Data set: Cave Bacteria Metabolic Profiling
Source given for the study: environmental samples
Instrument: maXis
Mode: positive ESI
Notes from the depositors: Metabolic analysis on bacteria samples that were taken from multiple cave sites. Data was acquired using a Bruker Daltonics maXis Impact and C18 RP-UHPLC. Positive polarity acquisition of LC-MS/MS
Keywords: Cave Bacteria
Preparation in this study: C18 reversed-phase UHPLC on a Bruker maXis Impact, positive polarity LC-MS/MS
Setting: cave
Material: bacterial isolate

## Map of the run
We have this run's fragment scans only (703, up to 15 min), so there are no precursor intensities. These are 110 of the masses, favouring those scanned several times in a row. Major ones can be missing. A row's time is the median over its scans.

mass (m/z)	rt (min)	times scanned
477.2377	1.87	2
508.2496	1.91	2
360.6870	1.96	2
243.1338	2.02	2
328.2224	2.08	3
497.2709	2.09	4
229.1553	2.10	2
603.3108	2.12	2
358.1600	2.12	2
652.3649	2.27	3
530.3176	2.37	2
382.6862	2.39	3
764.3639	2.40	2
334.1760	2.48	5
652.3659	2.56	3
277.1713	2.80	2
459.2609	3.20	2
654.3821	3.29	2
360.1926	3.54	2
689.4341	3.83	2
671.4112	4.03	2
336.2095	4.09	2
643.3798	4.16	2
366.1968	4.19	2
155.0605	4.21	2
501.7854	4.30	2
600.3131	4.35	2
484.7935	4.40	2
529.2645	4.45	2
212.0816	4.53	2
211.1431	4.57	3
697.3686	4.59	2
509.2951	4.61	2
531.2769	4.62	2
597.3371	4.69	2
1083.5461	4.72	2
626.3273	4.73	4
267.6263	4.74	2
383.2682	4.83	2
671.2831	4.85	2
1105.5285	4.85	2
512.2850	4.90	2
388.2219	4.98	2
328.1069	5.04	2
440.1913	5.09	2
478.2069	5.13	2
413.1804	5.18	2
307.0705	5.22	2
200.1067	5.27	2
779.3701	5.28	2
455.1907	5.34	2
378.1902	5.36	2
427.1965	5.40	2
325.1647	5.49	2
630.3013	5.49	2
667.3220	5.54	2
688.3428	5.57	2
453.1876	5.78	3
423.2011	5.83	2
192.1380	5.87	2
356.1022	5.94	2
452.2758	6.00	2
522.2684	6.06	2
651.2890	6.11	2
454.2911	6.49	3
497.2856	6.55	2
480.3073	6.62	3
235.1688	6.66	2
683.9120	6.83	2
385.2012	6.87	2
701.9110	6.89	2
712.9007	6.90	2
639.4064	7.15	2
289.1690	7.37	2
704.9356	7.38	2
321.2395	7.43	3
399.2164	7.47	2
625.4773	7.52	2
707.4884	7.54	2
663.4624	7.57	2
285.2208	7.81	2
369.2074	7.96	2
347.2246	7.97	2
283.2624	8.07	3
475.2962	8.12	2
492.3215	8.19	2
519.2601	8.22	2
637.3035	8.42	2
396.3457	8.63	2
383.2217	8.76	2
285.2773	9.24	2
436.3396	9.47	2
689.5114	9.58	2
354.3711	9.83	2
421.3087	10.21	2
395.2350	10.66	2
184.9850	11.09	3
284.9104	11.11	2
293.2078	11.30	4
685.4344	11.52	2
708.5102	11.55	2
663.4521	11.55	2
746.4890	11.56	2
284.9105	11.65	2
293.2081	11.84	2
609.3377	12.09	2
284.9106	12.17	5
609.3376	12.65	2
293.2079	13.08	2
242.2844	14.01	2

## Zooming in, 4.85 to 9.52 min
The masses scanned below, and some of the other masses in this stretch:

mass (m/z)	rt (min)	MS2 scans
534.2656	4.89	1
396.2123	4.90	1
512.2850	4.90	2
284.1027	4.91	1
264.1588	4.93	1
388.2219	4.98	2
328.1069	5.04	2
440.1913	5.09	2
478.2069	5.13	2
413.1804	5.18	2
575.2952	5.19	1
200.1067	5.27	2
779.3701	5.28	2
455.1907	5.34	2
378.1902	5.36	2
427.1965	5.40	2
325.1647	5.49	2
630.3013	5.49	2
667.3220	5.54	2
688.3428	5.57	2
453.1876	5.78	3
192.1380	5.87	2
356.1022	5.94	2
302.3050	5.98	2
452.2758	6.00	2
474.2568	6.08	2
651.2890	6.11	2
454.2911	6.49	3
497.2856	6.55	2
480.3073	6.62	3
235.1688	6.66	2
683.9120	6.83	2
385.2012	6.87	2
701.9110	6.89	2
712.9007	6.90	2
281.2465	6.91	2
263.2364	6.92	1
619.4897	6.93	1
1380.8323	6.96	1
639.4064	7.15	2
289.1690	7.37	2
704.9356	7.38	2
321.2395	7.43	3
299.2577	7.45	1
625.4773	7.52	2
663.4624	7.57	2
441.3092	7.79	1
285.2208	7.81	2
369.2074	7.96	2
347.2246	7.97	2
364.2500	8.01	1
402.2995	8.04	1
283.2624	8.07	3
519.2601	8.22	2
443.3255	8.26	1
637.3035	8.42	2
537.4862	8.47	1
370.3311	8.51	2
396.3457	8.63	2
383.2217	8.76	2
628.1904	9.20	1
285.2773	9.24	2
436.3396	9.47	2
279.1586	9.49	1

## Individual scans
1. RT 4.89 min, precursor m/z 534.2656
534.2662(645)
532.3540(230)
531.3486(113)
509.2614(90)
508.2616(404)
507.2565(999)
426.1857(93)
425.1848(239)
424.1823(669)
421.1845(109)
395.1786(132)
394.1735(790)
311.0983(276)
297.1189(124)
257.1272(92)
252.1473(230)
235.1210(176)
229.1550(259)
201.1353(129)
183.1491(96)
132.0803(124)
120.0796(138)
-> Ion formula probably C27H37N5NaO5+. Another ion of the same compound would help confirm this. Estimated probability 0.73.
Annotated peaks: 311.0983 C15H16N2NaO4+; 507.2565 C26H36N4NaO5+ loss of HCN; 534.2662 precursor

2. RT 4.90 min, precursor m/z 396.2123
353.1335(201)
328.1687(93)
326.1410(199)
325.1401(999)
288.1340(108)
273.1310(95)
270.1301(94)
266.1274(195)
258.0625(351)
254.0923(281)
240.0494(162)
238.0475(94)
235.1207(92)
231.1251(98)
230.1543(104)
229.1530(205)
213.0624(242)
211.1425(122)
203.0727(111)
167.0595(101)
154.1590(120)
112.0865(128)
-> Low-mass fragments fit 154.1590 C10H20N+.

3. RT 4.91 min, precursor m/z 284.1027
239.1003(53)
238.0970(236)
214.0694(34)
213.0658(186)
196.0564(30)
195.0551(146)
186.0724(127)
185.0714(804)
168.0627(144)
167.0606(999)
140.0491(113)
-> [M+H]+ of C15H13N3O3; best candidate, uncertain: 2-(9H-pyrido[3,4-b]indole-3-carbonylamino)propanoic acid, CC(NC(=O)c1cc2c(cn1)[nH]c1ccccc12)C(=O)O. Estimated probability 0.51. Likely class: Indoles and derivatives.
Annotated peaks: 140.0491 C10H6N+; 167.0606 C11H7N2+; 185.0714 C11H9N2O+ loss of C4H5NO2; 195.0551 C12H7N2O+ loss of C3H7NO2; 213.0658 C12H9N2O2+ loss of C3H5NO; 238.0970 C14H12N3O+ loss of CH2O2
Ranked candidates for C15H13N3O3 [M+H]+: 2-(9H-pyrido[3,4-b]indole-3-carbonylamino)propanoic acid, CC(NC(=O)c1cc2c(cn1)[nH]c1ccccc12)C(=O)O (0.51); CC(NC(=O)c1nccc2c1[nH]c1ccccc12)C(=O)O (in silico) (0.08); other (0.41)

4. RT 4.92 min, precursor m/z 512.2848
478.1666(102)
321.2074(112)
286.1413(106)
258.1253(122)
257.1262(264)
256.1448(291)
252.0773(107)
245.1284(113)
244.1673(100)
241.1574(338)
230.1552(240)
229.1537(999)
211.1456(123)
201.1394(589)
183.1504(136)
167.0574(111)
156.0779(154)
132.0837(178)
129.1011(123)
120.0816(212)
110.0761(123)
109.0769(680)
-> C27H38N5O5+; most likely C27H37N5O5 as [M+H]+. No structure assigned. This scan alone may not settle the call. Estimated probability 0.72.
Annotated peaks: 109.0769 C6H9N2+; 120.0816 C8H10N+; 156.0779 C6H10N3O2+; 167.0574 C6H7N4O2+; 183.1504 C10H19N2O+; 201.1394 C13H17N2+; 211.1456 C11H19N2O2+; 229.1537 C11H21N2O3+; 245.1284 C14H17N2O2+; 252.0773 C14H10N3O2+; 256.1448 C15H18N3O+

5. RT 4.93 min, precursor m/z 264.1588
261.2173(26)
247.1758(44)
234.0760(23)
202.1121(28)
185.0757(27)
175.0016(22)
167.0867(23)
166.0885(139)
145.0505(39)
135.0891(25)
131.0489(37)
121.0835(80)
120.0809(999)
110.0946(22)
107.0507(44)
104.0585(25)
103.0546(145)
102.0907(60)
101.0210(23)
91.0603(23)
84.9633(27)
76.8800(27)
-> [M+H]+ of C15H21NO3; a weak lead is 2-(4-methylpentanoylamino)-3-phenylpropanoic acid, CC(C)CCC(=O)NC(Cc1ccccc1)C(=O)O or something close to it. Estimated probability 0.52. Likely class: Carboxylic acids and derivatives.
Annotated peaks: 102.0907 C5H12NO+; 103.0546 C8H7+; 107.0507 C7H7O+; 120.0809 C8H10N+

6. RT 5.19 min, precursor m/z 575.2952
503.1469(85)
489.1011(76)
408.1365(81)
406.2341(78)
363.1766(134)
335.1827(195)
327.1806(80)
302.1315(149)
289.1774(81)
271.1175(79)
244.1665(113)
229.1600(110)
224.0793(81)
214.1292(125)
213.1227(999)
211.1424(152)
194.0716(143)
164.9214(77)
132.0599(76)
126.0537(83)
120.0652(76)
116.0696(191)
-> Low-mass fragments fit 120.0652 C4H10NO3+, 116.0696 C5H10NO2+.

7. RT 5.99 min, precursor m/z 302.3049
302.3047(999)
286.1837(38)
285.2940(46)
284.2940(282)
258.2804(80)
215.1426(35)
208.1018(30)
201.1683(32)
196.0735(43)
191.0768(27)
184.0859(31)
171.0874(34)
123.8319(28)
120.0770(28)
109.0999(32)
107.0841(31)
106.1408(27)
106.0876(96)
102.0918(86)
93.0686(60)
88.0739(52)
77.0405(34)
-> Ion formula C18H40NO2+; adduct and structure open. Estimated probability 0.92.
Annotated peaks: 88.0739 C4H10NO+; 93.0686 C7H9+; 102.0918 C5H12NO+; 106.0876 C4H12NO2+; 107.0841 C8H11+; 109.0999 C8H13+; 258.2804 C16H36NO+ loss of C2H4O; 284.2940 C18H38NO+ loss of H2O; 302.3047 precursor
Ranked candidates for C18H36O2 [M+NH4]+: stearic acid, CCCCCCCCCCCCCCCCCC(=O)O (0.10); other (0.90)

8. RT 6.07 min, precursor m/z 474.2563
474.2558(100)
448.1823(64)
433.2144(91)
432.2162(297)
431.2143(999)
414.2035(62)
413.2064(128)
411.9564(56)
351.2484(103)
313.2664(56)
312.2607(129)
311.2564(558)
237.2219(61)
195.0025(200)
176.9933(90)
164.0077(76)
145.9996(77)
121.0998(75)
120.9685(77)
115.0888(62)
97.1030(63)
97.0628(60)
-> C21H42NNaO7P+; most likely C21H42NO7P as [M+Na]+. No structure assigned. Estimated probability 0.93. Likely class: Glycerophospholipids.
Annotated peaks: 97.0628 C4H10NaO+; 97.1030 C7H13+; 120.9685 C2H2O4P+; 164.0077 C2H8NNaO4P+; 195.0025 C3H9NaO6P+; 351.2484 C19H36NaO4+; 413.2064 C19H35NaO6P+ loss of C2H7NO; 414.2035 C18H34NNaO6P+ loss of C3H8O; 431.2143 C19H37NaO7P+ loss of C2H5N; 474.2558 precursor

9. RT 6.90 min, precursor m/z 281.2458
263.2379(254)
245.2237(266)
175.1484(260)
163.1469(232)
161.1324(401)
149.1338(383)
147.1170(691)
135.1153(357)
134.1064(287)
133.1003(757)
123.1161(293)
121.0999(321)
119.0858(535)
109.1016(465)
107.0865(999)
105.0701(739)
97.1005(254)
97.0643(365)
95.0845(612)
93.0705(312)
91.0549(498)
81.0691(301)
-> Tentative: FA 18:2 (C18H32O2, [M+H]+). (fatty acid).
Annotated peaks: 81.0691 C6H9+; 91.0549 C7H7+; 93.0705 C7H9+; 95.0845 C7H11+; 97.0643 C6H9O+; 97.1005 C7H13+; 105.0701 C8H9+; 107.0865 C8H11+; 109.1016 C8H13+; 119.0858 C9H11+; 121.0999 C9H13+; 123.1161 C9H15+; 133.1003 C10H13+; 135.1153 C10H15+; 147.1170 C11H15+; 149.1338 C11H17+; 163.1469 C12H19+; 245.2237 C18H29+ loss of 2 H2O; 263.2379 C18H31O+ loss of H2O

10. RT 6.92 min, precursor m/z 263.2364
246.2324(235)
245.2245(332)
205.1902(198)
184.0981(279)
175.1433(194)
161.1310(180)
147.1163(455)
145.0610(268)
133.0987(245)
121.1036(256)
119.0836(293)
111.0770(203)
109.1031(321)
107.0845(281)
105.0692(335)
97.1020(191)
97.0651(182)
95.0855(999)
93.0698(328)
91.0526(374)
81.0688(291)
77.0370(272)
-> Elutes with scan 9, and the two masses fit one molecule, C18H32O2, as [M+H]+ there and [M+H-H2O]+ here. So this ion is probably C18H31O+.
Annotated peaks: 77.0370 C6H5+; 81.0688 C6H9+; 91.0526 C7H7+; 93.0698 C7H9+; 95.0855 C7H11+; 97.0651 C6H9O+; 97.1020 C7H13+; 105.0692 C8H9+; 107.0845 C8H11+; 109.1031 C8H13+; 147.1163 C11H15+; 161.1310 C12H17+; 245.2245 C18H29+ loss of H2O

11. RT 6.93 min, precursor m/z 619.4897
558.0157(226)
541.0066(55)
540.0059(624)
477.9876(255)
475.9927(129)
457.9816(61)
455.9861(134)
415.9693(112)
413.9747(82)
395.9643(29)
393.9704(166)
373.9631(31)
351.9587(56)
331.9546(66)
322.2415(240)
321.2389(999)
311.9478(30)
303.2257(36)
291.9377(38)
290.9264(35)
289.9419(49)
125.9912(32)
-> Ion formula C36H68NaO6+; adduct and structure open. Much of the strong signal is not assigned to this ion.

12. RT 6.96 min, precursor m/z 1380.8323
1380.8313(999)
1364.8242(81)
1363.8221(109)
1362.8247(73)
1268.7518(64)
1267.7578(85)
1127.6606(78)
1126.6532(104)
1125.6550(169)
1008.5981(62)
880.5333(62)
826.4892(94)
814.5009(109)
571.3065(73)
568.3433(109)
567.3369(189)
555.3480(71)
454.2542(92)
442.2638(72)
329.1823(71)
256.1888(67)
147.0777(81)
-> Mass differences fit H2O to 1362.8247.

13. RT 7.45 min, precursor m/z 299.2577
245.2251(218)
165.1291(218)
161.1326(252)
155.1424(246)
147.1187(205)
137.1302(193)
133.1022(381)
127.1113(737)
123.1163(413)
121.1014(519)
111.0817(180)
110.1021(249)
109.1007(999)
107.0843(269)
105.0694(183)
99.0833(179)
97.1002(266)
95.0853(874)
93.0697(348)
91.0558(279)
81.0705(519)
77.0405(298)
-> Ion formula C18H35O3+; adduct and structure open. Estimated probability 0.98.
Annotated peaks: 77.0405 C6H5+; 81.0705 C6H9+; 91.0558 C7H7+; 93.0697 C7H9+; 95.0853 C7H11+; 97.1002 C7H13+; 105.0694 C8H9+; 107.0843 C8H11+; 109.1007 C8H13+; 111.0817 C7H11O+; 121.1014 C9H13+; 123.1163 C9H15+; 127.1113 C8H15O+; 133.1022 C10H13+; 147.1187 C11H15+; 155.1424 C10H19O+; 161.1326 C12H17+; 245.2251 C18H29+ loss of 3 H2O

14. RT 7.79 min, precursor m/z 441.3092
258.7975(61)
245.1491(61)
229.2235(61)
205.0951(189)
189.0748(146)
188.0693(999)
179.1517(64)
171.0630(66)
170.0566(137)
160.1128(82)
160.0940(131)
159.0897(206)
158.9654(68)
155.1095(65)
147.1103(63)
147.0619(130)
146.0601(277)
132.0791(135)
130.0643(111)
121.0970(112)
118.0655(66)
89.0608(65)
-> C27H41N2O3+; most likely C27H40N2O3 as [M+H]+. No structure assigned. Estimated probability 0.94. Likely class: Carboxylic acids and derivatives.
Annotated peaks: 118.0655 C8H8N+; 121.0970 C4H13N2O2+; 130.0643 C9H8N+; 132.0791 C9H10N+; 146.0601 C9H8NO+; 160.1128 C11H14N+; 188.0693 C11H10NO2+; 205.0951 C11H13N2O2+

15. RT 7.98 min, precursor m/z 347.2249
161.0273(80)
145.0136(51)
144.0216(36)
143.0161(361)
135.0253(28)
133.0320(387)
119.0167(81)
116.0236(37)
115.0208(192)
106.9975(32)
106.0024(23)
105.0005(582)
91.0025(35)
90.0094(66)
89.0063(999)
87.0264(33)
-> [M+H]+ of C18H34O4S; a weak lead is 3-(3-dodecoxy-3-oxopropyl)sulfanylpropanoic acid, CCCCCCCCCCCCOC(=O)CCSCCC(=O)O or something close to it. Estimated probability 0.58.
Annotated peaks: 89.0063 C3H5OS+; 105.0005 C3H5O2S+; 115.0208 C5H7OS+; 119.0167 C4H7O2S+; 133.0320 C5H9O2S+; 143.0161 C6H7O2S+; 161.0273 C6H9O3S+

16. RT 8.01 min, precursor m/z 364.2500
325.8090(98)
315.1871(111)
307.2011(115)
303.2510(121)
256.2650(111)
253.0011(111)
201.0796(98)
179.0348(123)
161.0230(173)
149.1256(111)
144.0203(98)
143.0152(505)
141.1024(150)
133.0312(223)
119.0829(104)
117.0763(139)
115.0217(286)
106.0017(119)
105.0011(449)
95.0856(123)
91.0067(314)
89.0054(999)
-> Comes out with scan 15, and the two masses fit one molecule, C18H34O4S, as [M+H]+ there and [M+NH4]+ here. So this ion is probably C18H38NO4S+.
Annotated peaks: 89.0054 C3H5OS+; 95.0856 C7H11+; 105.0011 C3H5O2S+; 115.0217 C5H7OS+; 133.0312 C5H9O2S+; 143.0152 C6H7O2S+; 256.2650 C16H34NO+; 303.2510 C17H35O4+ loss of CH3NS

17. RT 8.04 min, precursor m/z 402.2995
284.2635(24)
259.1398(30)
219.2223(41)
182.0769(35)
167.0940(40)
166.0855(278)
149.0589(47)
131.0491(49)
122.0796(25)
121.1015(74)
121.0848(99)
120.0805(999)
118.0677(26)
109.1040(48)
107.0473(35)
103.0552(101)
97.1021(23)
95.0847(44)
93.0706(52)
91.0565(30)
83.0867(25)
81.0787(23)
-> C25H40NO3+; most likely C25H39NO3 as [M+H]+. No structure assigned. Estimated probability 0.96. Likely class: Carboxylic acids and derivatives.
Annotated peaks: 93.0706 C7H9+; 95.0847 C7H11+; 103.0552 C8H7+; 120.0805 C8H10N+; 121.1015 C9H13+; 131.0491 C9H7O+; 149.0589 C9H9O2+; 166.0855 C9H12NO2+

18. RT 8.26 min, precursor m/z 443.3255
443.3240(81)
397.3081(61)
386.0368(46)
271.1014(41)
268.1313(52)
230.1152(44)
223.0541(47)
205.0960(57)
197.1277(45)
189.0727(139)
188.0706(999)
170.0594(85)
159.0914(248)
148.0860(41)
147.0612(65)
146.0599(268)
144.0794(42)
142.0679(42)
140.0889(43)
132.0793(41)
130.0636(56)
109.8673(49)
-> Level 3: C27H42N2O3 | [M+H]+ | C16:0 N-Acyl Tryptophan or isomer | C(CCCCCCCC)CCCCCCC(=O)NC(Cc1c[nH]c2ccccc12)C(=O)O The spectrum does not place double bonds or branches. Compound class: Organic acids and derivatives > Carboxylic acids and derivatives.
Annotated peaks: 130.0636 C9H8N+; 132.0793 C9H10N+; 144.0794 C10H10N+; 146.0599 C9H8NO+; 159.0914 C10H11N2+; 170.0594 C11H8NO+; 188.0706 C11H10NO2+; 205.0960 C11H13N2O2+; 443.3240 precursor

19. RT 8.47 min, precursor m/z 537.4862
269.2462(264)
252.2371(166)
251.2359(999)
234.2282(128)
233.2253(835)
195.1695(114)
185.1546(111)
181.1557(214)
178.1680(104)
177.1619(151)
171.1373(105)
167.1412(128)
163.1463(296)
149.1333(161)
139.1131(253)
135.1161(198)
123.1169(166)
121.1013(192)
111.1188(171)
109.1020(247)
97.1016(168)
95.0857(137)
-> Ion formula C34H65O4+; adduct and structure open. Estimated probability 1.00.
Annotated peaks: 95.0857 C7H11+; 97.1016 C7H13+; 109.1020 C8H13+; 121.1013 C9H13+; 123.1169 C9H15+; 135.1161 C10H15+; 139.1131 C9H15O+; 149.1333 C11H17+; 167.1412 C11H19O+; 171.1373 C10H19O2+; 177.1619 C13H21+; 185.1546 C11H21O2+; 233.2253 C17H29+; 251.2359 C17H31O+; 269.2462 C17H33O2+

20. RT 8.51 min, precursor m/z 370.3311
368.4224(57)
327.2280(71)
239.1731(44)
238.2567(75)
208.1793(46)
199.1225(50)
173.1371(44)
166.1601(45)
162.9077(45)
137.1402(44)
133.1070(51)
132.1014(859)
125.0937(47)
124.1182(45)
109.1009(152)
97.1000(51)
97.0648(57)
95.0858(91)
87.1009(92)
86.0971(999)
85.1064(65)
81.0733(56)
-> Tentative: Leu-C16:0 (C22H43NO3, [M+H]+), CCCCCCCCCCCCCCCC(=O)NC(CC(C)C)C(=O)O, or a close isomer. Branching and double-bond position are not determined by this spectrum.
Annotated peaks: 86.0971 C5H12N+; 95.0858 C7H11+; 97.1000 C7H13+; 109.1009 C8H13+; 132.1014 C6H14NO2+

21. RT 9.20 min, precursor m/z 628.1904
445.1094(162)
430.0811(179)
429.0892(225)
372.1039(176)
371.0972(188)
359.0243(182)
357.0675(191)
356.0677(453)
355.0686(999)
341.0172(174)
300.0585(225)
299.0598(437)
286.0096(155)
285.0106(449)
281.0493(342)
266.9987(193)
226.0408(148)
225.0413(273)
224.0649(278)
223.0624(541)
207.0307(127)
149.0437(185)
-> Level 4: C27H34NO16+.
Annotated peaks: 149.0437 C5H9O5+; 207.0307 C10H7O5+; 225.0413 C10H9O6+; 266.9987 C7H7O11+; 281.0493 C9H13O10+; 285.0106 C7H9O12+; 299.0598 C9H15O11+; 300.0585 C8H14NO11+; 356.0677 C7H18NO15+; 357.0675 C11H17O13+; 359.0243 C13H11O12+; 371.0972 C16H19O10+; 429.0892 C14H21O15+; 430.0811 C13H20NO15+; 445.1094 C22H21O10+

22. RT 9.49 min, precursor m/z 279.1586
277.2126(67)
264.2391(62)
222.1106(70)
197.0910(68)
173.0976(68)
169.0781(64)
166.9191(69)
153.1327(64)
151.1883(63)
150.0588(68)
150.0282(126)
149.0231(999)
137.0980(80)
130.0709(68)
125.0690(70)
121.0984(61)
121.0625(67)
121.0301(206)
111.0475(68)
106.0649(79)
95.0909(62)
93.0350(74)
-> C16H23O4+; most likely C16H22O4 as [M+H]+. No structure assigned. Estimated probability 0.90. Likely class: Benzene and substituted derivatives.
Annotated peaks: 93.0350 C6H5O+; 121.0301 C7H5O2+; 137.0980 C9H13O+; 149.0231 C8H5O3+; 173.0976 C12H13O+
Ranked candidates for C16H22O4 [M+H]+: Dibutyl phthalate, CCCCOC(=O)c1ccccc1C(=O)OCCCC (0.26); Octyl hydrogen phthalate, CCCCCCCCOC(=O)c1ccccc1C(=O)O (0.08); Diisobutyl phthalate, CC(C)COC(=O)c1ccccc1C(=O)OCC(C)C (0.04); Butyl isobutyl phthalate, CCCCOC(=O)c1ccccc1C(=O)OCC(C)C (0.04); other (0.58)

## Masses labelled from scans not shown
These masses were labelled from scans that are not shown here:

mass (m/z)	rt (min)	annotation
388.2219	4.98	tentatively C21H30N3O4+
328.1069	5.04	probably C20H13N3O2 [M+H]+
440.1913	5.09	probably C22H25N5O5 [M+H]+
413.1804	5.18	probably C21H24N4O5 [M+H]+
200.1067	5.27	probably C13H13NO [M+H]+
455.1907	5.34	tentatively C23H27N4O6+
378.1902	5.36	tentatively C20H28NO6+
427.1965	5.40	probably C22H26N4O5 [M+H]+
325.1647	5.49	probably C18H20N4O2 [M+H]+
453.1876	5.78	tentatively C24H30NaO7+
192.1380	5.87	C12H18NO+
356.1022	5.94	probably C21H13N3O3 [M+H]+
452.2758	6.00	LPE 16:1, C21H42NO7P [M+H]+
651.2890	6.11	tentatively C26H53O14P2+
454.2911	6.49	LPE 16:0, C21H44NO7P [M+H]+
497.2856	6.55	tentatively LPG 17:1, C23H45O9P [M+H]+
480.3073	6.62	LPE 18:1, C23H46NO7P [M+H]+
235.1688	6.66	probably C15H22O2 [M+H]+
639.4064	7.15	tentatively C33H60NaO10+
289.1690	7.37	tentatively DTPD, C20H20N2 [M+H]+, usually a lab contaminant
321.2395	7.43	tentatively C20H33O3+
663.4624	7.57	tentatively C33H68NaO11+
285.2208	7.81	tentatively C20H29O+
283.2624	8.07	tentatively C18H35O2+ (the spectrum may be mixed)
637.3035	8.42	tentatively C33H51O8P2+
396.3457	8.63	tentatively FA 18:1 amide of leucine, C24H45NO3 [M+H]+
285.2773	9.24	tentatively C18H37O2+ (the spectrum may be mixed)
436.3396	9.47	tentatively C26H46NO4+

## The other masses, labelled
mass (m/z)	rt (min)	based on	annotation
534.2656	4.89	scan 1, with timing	probably [M+Na]+ of the molecule that gives 512.2850 (C27H37N5O5)
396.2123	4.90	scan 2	unknown
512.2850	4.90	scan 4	probably C27H37N5O5 [M+H]+
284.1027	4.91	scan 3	tentatively 2-(9H-pyrido[3,4-b]indole-3-carbonylamino)propanoic acid, C15H13N3O3 [M+H]+
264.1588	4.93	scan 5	tentatively 2-(4-methylpentanoylamino)-3-phenylpropanoic acid or an isomer, C15H21NO3 [M+H]+
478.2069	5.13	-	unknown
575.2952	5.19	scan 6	unknown
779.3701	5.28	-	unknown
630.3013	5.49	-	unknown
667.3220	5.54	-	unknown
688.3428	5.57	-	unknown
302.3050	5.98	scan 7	C18H40NO2+
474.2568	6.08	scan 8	probably C21H42NO7P [M+Na]+
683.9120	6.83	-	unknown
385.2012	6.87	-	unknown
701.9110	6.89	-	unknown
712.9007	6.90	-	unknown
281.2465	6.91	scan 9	tentatively FA 18:2 or an isomer, C18H32O2 [M+H]+
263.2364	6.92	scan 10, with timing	probably [M+H-H2O]+ of the molecule that gives 281.2465 (tentatively FA 18:2 or an isomer)
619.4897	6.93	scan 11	probably C36H68NaO6+ (the spectrum may be mixed)
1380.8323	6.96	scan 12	unknown
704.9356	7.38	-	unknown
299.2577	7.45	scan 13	C18H35O3+
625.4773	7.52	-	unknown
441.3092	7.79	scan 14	probably C27H40N2O3 [M+H]+
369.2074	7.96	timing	probably [M+Na]+ of the molecule that gives 347.2246 (C18H34O4S), usually a lab contaminant
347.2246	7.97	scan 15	tentatively 3-(3-dodecoxy-3-oxopropyl)sulfanylpropanoic acid or an isomer, C18H34O4S [M+H]+, usually a lab contaminant
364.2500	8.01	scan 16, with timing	probably [M+NH4]+ of the molecule that gives 347.2246 (C18H34O4S), usually a lab contaminant
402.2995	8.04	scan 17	probably C25H39NO3 [M+H]+
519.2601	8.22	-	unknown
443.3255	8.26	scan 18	tentatively C16:0 N-Acyl Tryptophan or an isomer, C27H42N2O3 [M+H]+
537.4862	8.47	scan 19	C34H65O4+
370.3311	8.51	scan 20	tentatively Leu-C16:0 or an isomer, C22H43NO3 [M+H]+
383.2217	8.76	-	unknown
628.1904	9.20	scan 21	C27H34NO16+
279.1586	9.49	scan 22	probably C16H22O4 [M+H]+

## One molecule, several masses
- At 4.90 min, 2 masses probably come from one molecule, C27H37N5O5: 512.2850 [M+H]+ and 534.2656 [M+Na]+.
- At 6.91 min, 2 masses probably come from one molecule, tentatively FA 18:2 or an isomer (C18H32O2): 281.2465 [M+H]+ and 263.2364 [M+H-H2O]+.
- At 7.97 min, 3 masses probably come from one molecule, tentatively 3-(3-dodecoxy-3-oxopropyl)sulfanylpropanoic acid or an isomer (C18H34O4S), usually a lab contaminant: 347.2246 [M+H]+, 369.2074 [M+Na]+ and 364.2500 [M+NH4]+.